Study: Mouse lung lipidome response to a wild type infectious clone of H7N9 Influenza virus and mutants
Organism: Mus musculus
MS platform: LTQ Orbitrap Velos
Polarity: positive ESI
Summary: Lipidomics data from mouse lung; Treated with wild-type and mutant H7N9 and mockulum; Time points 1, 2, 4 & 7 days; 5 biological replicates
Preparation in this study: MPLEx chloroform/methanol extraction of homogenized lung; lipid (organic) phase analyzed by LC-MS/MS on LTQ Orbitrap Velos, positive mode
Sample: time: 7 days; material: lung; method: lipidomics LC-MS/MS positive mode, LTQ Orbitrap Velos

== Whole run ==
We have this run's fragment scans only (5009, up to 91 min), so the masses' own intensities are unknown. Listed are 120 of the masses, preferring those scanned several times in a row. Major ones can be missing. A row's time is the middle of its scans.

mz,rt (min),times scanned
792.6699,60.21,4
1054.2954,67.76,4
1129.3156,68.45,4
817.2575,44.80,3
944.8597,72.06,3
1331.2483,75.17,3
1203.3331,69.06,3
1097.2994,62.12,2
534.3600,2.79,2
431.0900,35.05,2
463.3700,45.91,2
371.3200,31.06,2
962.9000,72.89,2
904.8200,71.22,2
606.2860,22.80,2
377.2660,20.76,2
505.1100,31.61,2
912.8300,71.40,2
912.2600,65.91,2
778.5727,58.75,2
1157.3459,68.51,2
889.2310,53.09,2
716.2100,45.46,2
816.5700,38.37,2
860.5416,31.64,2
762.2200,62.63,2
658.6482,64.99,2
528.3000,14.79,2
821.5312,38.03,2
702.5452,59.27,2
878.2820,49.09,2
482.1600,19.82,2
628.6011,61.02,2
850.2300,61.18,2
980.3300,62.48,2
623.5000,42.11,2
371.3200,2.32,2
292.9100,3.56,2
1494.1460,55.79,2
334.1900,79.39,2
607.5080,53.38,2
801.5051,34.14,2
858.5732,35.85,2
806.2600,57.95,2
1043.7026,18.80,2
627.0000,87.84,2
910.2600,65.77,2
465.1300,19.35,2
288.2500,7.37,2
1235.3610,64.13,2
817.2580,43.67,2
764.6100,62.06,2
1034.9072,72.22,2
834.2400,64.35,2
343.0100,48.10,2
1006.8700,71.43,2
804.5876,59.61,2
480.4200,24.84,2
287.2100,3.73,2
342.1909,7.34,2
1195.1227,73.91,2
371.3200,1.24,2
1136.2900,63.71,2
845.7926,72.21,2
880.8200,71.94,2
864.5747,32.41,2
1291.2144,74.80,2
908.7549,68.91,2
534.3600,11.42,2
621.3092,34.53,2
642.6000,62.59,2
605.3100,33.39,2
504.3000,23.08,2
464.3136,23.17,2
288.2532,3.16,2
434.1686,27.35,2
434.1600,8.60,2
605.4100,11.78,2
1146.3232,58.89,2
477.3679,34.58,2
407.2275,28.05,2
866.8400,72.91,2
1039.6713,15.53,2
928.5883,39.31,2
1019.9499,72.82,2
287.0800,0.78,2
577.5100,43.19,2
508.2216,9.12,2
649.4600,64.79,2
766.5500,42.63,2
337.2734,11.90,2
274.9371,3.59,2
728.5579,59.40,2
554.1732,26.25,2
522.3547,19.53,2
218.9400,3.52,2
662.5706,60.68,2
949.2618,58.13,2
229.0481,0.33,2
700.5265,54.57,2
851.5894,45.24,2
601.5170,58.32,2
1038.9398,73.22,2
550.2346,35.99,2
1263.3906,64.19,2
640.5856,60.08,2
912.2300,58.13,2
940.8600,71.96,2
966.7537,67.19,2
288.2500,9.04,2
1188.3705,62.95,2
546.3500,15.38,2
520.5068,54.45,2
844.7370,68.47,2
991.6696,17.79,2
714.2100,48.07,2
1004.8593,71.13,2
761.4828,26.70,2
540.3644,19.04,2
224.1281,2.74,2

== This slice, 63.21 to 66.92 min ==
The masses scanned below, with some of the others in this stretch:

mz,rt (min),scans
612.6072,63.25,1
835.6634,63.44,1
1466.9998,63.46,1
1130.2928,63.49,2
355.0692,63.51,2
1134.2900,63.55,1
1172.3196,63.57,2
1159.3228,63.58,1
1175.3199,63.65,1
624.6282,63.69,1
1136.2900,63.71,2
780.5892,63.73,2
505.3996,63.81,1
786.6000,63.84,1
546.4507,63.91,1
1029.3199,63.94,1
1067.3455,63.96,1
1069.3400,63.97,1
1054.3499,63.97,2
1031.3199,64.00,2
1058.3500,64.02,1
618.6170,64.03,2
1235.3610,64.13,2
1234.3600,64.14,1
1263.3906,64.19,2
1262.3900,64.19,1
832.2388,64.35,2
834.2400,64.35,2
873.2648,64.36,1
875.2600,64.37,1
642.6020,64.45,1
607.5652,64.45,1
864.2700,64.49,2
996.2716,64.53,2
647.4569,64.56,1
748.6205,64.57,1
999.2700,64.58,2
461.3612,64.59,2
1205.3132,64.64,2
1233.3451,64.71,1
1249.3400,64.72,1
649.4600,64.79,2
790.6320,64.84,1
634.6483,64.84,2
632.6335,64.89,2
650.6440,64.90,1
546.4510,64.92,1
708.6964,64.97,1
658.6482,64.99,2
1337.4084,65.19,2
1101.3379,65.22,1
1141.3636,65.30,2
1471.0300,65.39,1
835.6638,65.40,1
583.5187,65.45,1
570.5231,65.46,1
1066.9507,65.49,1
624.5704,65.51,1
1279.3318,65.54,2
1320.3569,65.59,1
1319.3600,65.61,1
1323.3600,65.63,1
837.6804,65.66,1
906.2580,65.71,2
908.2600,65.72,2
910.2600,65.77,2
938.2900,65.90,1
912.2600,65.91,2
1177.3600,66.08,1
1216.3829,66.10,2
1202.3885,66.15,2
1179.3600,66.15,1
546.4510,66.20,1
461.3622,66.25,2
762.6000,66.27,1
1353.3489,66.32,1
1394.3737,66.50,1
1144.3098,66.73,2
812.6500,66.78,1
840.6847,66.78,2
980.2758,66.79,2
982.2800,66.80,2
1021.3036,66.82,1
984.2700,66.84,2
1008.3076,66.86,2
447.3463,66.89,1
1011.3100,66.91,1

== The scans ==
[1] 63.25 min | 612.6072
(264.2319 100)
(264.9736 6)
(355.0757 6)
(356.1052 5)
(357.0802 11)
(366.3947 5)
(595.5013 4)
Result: Candidate ion formulas, none certain: C42H78NO+, score 0.11. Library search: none.

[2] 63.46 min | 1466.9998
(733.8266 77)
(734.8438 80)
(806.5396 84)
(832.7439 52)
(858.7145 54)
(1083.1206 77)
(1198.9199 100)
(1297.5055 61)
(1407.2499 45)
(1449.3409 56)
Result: Ion formula probably C81H146NO17P2+. Some main peaks are unassigned, so the spectrum may be mixed.

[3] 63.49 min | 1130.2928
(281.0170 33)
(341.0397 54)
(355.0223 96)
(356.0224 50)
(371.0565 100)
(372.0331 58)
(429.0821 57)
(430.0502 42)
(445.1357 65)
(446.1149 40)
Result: Reads as siloxane background ion. This scan alone may not settle the call. Estimated probability 0.93.

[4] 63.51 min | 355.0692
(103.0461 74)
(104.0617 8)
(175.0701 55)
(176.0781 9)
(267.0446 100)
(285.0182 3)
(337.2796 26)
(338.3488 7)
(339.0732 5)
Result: Reads as siloxane background ion. This scan alone may not settle the call. Estimated probability 0.93.

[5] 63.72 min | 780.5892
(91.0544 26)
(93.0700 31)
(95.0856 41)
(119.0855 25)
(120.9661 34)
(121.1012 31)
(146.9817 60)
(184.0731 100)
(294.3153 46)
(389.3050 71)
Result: Assigned ions: 389.3050 C25H41O3+, 184.0731 C5H15NO4P+. Ion formula C45H83NO7P+; adduct and structure open. Estimated probability 1.00. Likely class: Glycerophospholipids.

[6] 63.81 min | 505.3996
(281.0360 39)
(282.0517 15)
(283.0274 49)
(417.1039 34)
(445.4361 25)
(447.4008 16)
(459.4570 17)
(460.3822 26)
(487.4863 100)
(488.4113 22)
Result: Reads as siloxane background ion. This scan alone may not settle the call. Estimated probability 0.93.

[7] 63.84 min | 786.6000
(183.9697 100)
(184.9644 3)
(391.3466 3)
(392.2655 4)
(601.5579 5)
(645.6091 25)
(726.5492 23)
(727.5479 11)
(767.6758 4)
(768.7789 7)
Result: Ion formula probably C44H85NO8P+. This scan alone may not settle the call. Some main peaks are unassigned, so the spectrum may be mixed.

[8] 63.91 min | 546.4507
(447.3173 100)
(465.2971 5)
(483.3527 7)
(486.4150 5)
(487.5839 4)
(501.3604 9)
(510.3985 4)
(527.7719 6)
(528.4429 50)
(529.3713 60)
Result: Losses from the precursor: H2O to 528.4429. Ion formula probably C34H60NO4+.

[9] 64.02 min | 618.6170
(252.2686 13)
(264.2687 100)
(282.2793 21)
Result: Assigned ions: 282.2793 C18H36NO+, 264.2687 C18H34N+, 252.2686 C17H34N+. Cer 18:1;O2/23:0, C41H81NO3, [M+H-H2O]+; ceramide by its class-specific fragments. Double-bond positions are not determined.

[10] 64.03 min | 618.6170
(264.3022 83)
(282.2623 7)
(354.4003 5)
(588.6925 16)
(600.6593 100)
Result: Ion formula C41H80NO2+; adduct and structure open. This scan alone may not settle the call. Some main peaks are unassigned, so the spectrum may be mixed.

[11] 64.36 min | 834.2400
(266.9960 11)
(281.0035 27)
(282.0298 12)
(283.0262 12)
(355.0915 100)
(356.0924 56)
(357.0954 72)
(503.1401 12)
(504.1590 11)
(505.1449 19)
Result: Reads as siloxane background ion. This scan alone may not settle the call. Estimated probability 0.93.

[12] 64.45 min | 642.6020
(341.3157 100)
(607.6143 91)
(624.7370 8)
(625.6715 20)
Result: Ion formula probably C39H80NO5+. This scan alone may not settle the call. Some main peaks are unassigned, so the spectrum may be mixed.

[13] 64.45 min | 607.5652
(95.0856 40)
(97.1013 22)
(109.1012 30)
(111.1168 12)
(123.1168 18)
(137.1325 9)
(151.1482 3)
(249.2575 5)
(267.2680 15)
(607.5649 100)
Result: Fragments: 267.2680 C18H35O+, 123.1168 C9H15+, 111.1168 C8H15+, 109.1012 C8H13+, 97.1013 C7H13+, 95.0856 C7H11+. Ion formula C39H75O4+; adduct and structure open. Estimated probability 1.00. Likely class: Glycerolipids.

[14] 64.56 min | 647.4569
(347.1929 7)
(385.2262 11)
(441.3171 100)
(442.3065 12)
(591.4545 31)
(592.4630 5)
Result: Ion formula probably C42H64O3P+. This scan alone may not settle the call.

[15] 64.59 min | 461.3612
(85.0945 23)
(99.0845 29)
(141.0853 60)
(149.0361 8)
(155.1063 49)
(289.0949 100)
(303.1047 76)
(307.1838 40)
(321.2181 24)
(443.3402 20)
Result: Ion formula C29H49O4+; adduct and structure open. This scan alone may not settle the call. Some main peaks are unassigned, so the spectrum may be mixed.

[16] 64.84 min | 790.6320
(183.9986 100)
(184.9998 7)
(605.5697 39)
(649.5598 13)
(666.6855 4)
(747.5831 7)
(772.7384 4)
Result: Ion formula probably C44H89NO8P+. This scan alone may not settle the call.

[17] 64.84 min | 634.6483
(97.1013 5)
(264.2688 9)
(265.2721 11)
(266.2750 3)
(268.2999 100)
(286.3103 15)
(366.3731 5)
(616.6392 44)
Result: Peaks explained: 616.6392 C42H82NO+, 286.3103 C18H40NO+, 268.2999 C18H38N+. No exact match. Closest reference: Cer 42:2;O2 ([M+H-H2O]+ 630.6184), shifted by +4.0313 (+H4). That gives C42H84NO2+. Probably four more hydrogens; the site is not known. The scaffold is a hypothesis.

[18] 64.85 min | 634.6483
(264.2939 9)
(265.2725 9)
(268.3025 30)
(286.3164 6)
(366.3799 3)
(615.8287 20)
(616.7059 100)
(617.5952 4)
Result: Ion formula probably C42H84NO2+. Some main peaks are unassigned, so the spectrum may be mixed.

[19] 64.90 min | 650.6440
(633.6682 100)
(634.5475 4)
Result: Ion formula C42H84NO3+; adduct and structure open. This scan alone may not settle the call. Some main peaks are unassigned, so the spectrum may be mixed.

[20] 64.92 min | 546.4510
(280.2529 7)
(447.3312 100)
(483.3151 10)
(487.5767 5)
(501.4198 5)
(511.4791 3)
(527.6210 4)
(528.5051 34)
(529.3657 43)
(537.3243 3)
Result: Ion formula probably C34H60NO4+. This scan alone may not settle the call.

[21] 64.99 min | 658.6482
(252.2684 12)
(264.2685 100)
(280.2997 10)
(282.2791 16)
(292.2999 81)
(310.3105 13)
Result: Assigned ions: 310.3105 C20H40NO+, 292.2999 C20H38N+, 282.2791 C18H36NO+, 264.2685 C18H34N+. Cer 44:2;O2, C44H85NO3, [M+H-H2O]+; ceramide by its class-specific fragments.

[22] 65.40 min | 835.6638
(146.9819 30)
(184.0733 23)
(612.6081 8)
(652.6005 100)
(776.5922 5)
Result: Peaks explained: 776.5922 C44H84NNaO6P+, 146.9819 C2H5NaO4P+. Ion C47H93N2NaO6P+, likely [M+Na]+ of C47H93N2O6P; structure open. Estimated probability 0.95. Likely class: Sphingolipids.

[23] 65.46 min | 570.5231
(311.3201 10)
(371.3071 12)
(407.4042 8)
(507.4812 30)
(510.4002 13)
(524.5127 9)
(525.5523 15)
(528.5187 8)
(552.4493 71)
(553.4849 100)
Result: Ion formula probably C38H68NO2+.

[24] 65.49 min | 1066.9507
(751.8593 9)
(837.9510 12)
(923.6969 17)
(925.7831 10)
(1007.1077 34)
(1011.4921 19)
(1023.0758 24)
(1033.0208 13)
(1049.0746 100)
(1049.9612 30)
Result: Ion formula probably C72H124NO4+. This ion alone may not settle the call.

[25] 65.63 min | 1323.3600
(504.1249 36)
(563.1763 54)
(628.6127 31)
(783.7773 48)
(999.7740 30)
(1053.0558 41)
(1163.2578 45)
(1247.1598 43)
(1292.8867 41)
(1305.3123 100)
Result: Ion formula probably C65H61Cl2N10O17+. This ion alone may not settle the call.

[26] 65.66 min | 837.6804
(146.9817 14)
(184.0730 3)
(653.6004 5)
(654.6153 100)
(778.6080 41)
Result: Losses from the precursor: C3H9N to 778.6080. Assigned product ions: 778.6080 C44H86NNaO6P+, 146.9817 C2H5NaO4P+. Probably SM 42:1;O2, C47H95N2O6P, as [M+Na]+. Estimated probability 0.87.

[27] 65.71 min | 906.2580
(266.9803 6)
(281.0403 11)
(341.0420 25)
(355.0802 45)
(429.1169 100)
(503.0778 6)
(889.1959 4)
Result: Reads as siloxane background ion. This scan alone may not settle the call. Estimated probability 0.93.

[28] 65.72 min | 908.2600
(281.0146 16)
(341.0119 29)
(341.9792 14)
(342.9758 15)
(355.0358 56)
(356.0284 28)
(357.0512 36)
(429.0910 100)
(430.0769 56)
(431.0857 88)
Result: Reads as siloxane background ion. This scan alone may not settle the call. Estimated probability 0.93.

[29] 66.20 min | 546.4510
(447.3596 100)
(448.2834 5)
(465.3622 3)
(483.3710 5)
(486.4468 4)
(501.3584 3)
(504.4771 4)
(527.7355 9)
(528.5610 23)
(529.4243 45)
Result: Losses from the precursor: NH3 to 529.4243. Ion formula probably C34H60NO4+.

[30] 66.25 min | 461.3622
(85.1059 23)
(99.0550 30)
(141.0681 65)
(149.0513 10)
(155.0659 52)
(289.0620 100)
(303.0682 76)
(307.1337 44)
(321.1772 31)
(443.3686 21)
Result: Ion formula C29H49O4+; adduct and structure open. This scan alone may not settle the call. Some main peaks are unassigned, so the spectrum may be mixed.

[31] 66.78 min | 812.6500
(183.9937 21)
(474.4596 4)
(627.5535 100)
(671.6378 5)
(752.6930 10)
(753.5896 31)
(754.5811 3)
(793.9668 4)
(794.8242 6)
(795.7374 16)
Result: Ion formula probably C47H91NO7P+.

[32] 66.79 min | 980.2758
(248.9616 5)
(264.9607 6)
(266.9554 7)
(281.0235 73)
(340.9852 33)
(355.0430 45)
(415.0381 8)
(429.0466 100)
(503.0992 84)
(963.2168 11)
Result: Reads as siloxane background ion. This scan alone may not settle the call. Estimated probability 0.93.

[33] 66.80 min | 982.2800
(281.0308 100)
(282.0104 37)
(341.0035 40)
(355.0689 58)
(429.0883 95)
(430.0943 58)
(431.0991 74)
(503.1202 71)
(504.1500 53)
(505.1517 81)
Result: Fragment formulas: 504.1500 C24H26NO11+, 503.1202 C24H23O12+, 429.0883 C14H21O15+. Ion formula probably C43H52NO25+. Estimated probability 0.52.

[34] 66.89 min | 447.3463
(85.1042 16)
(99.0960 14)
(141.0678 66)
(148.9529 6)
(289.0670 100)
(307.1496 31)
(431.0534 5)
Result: Ion formula probably C28H47O4+. This scan alone may not settle the call. Some main peaks are unassigned, so the spectrum may be mixed.

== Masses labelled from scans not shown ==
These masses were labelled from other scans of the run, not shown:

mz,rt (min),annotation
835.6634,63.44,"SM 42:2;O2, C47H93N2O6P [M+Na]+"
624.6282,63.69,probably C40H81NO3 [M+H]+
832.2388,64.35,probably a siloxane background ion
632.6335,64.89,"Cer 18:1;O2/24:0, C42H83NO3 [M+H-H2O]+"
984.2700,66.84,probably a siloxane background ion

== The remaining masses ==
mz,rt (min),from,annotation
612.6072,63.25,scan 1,unknown
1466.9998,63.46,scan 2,tentatively C81H146NO17P2+ (the spectrum may be mixed)
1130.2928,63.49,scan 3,probably a siloxane background ion
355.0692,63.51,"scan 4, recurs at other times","probably a siloxane background ion (perhaps background, or a peak's tail)"
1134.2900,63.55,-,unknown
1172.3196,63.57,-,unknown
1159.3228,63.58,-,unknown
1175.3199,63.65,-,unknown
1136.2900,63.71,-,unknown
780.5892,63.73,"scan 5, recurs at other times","C45H83NO7P+ (perhaps background, or a peak's tail)"
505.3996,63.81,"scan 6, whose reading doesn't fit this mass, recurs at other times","unknown (perhaps background, or a peak's tail)"
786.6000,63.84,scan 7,tentatively C44H85NO8P+ (the spectrum may be mixed)
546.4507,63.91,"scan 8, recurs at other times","tentatively C34H60NO4+ (perhaps background, or a peak's tail)"
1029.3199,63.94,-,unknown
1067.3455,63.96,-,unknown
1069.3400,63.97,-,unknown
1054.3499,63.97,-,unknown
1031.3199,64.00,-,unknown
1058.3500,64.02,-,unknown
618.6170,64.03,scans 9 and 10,"Cer 18:1;O2/23:0, C41H81NO3 [M+H-H2O]+"
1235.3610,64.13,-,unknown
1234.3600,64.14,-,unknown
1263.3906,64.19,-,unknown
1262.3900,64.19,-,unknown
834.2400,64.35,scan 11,probably a siloxane background ion
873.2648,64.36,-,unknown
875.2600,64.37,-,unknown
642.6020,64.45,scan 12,tentatively C39H80NO5+ (the spectrum may be mixed)
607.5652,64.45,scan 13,C39H75O4+
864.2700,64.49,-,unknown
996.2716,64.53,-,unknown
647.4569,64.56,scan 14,tentatively C42H64O3P+
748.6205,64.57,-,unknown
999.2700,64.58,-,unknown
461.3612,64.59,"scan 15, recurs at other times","probably C29H49O4+ (the spectrum may be mixed) (perhaps background, or a peak's tail)"
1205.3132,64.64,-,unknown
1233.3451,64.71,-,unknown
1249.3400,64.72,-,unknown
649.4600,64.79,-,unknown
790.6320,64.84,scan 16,tentatively C44H89NO8P+
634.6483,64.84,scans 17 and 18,C42H84NO2+
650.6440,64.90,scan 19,probably C42H84NO3+ (the spectrum may be mixed)
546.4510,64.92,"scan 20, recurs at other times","tentatively C34H60NO4+ (perhaps background, or a peak's tail)"
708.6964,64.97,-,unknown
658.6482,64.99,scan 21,"Cer 44:2;O2, C44H85NO3 [M+H-H2O]+"
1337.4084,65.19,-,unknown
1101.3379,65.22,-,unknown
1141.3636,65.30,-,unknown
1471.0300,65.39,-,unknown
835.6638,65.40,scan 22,probably C47H93N2O6P [M+Na]+
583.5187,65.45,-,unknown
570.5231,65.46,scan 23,tentatively C38H68NO2+
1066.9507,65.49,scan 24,tentatively C72H124NO4+
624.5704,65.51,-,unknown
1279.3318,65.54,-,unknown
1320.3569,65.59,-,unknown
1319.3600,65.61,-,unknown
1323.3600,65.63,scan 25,tentatively C65H61Cl2N10O17+
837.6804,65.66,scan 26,"likely SM 42:1;O2, C47H95N2O6P [M+Na]+"
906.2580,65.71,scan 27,probably a siloxane background ion
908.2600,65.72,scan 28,probably a siloxane background ion
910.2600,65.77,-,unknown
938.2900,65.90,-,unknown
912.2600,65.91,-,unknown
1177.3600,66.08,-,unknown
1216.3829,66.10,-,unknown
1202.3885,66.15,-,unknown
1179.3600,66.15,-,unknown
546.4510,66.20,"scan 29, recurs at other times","tentatively C34H60NO4+ (perhaps background, or a peak's tail)"
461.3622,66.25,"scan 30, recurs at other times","probably C29H49O4+ (the spectrum may be mixed) (perhaps background, or a peak's tail)"
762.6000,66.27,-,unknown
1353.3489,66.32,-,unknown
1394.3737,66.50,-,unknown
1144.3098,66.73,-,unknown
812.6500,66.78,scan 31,tentatively C47H91NO7P+
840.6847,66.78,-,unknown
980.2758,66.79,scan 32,probably a siloxane background ion
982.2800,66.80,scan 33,tentatively C43H52NO25+
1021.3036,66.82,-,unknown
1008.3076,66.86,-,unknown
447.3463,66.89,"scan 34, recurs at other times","tentatively C28H47O4+ (the spectrum may be mixed) (perhaps background, or a peak's tail)"
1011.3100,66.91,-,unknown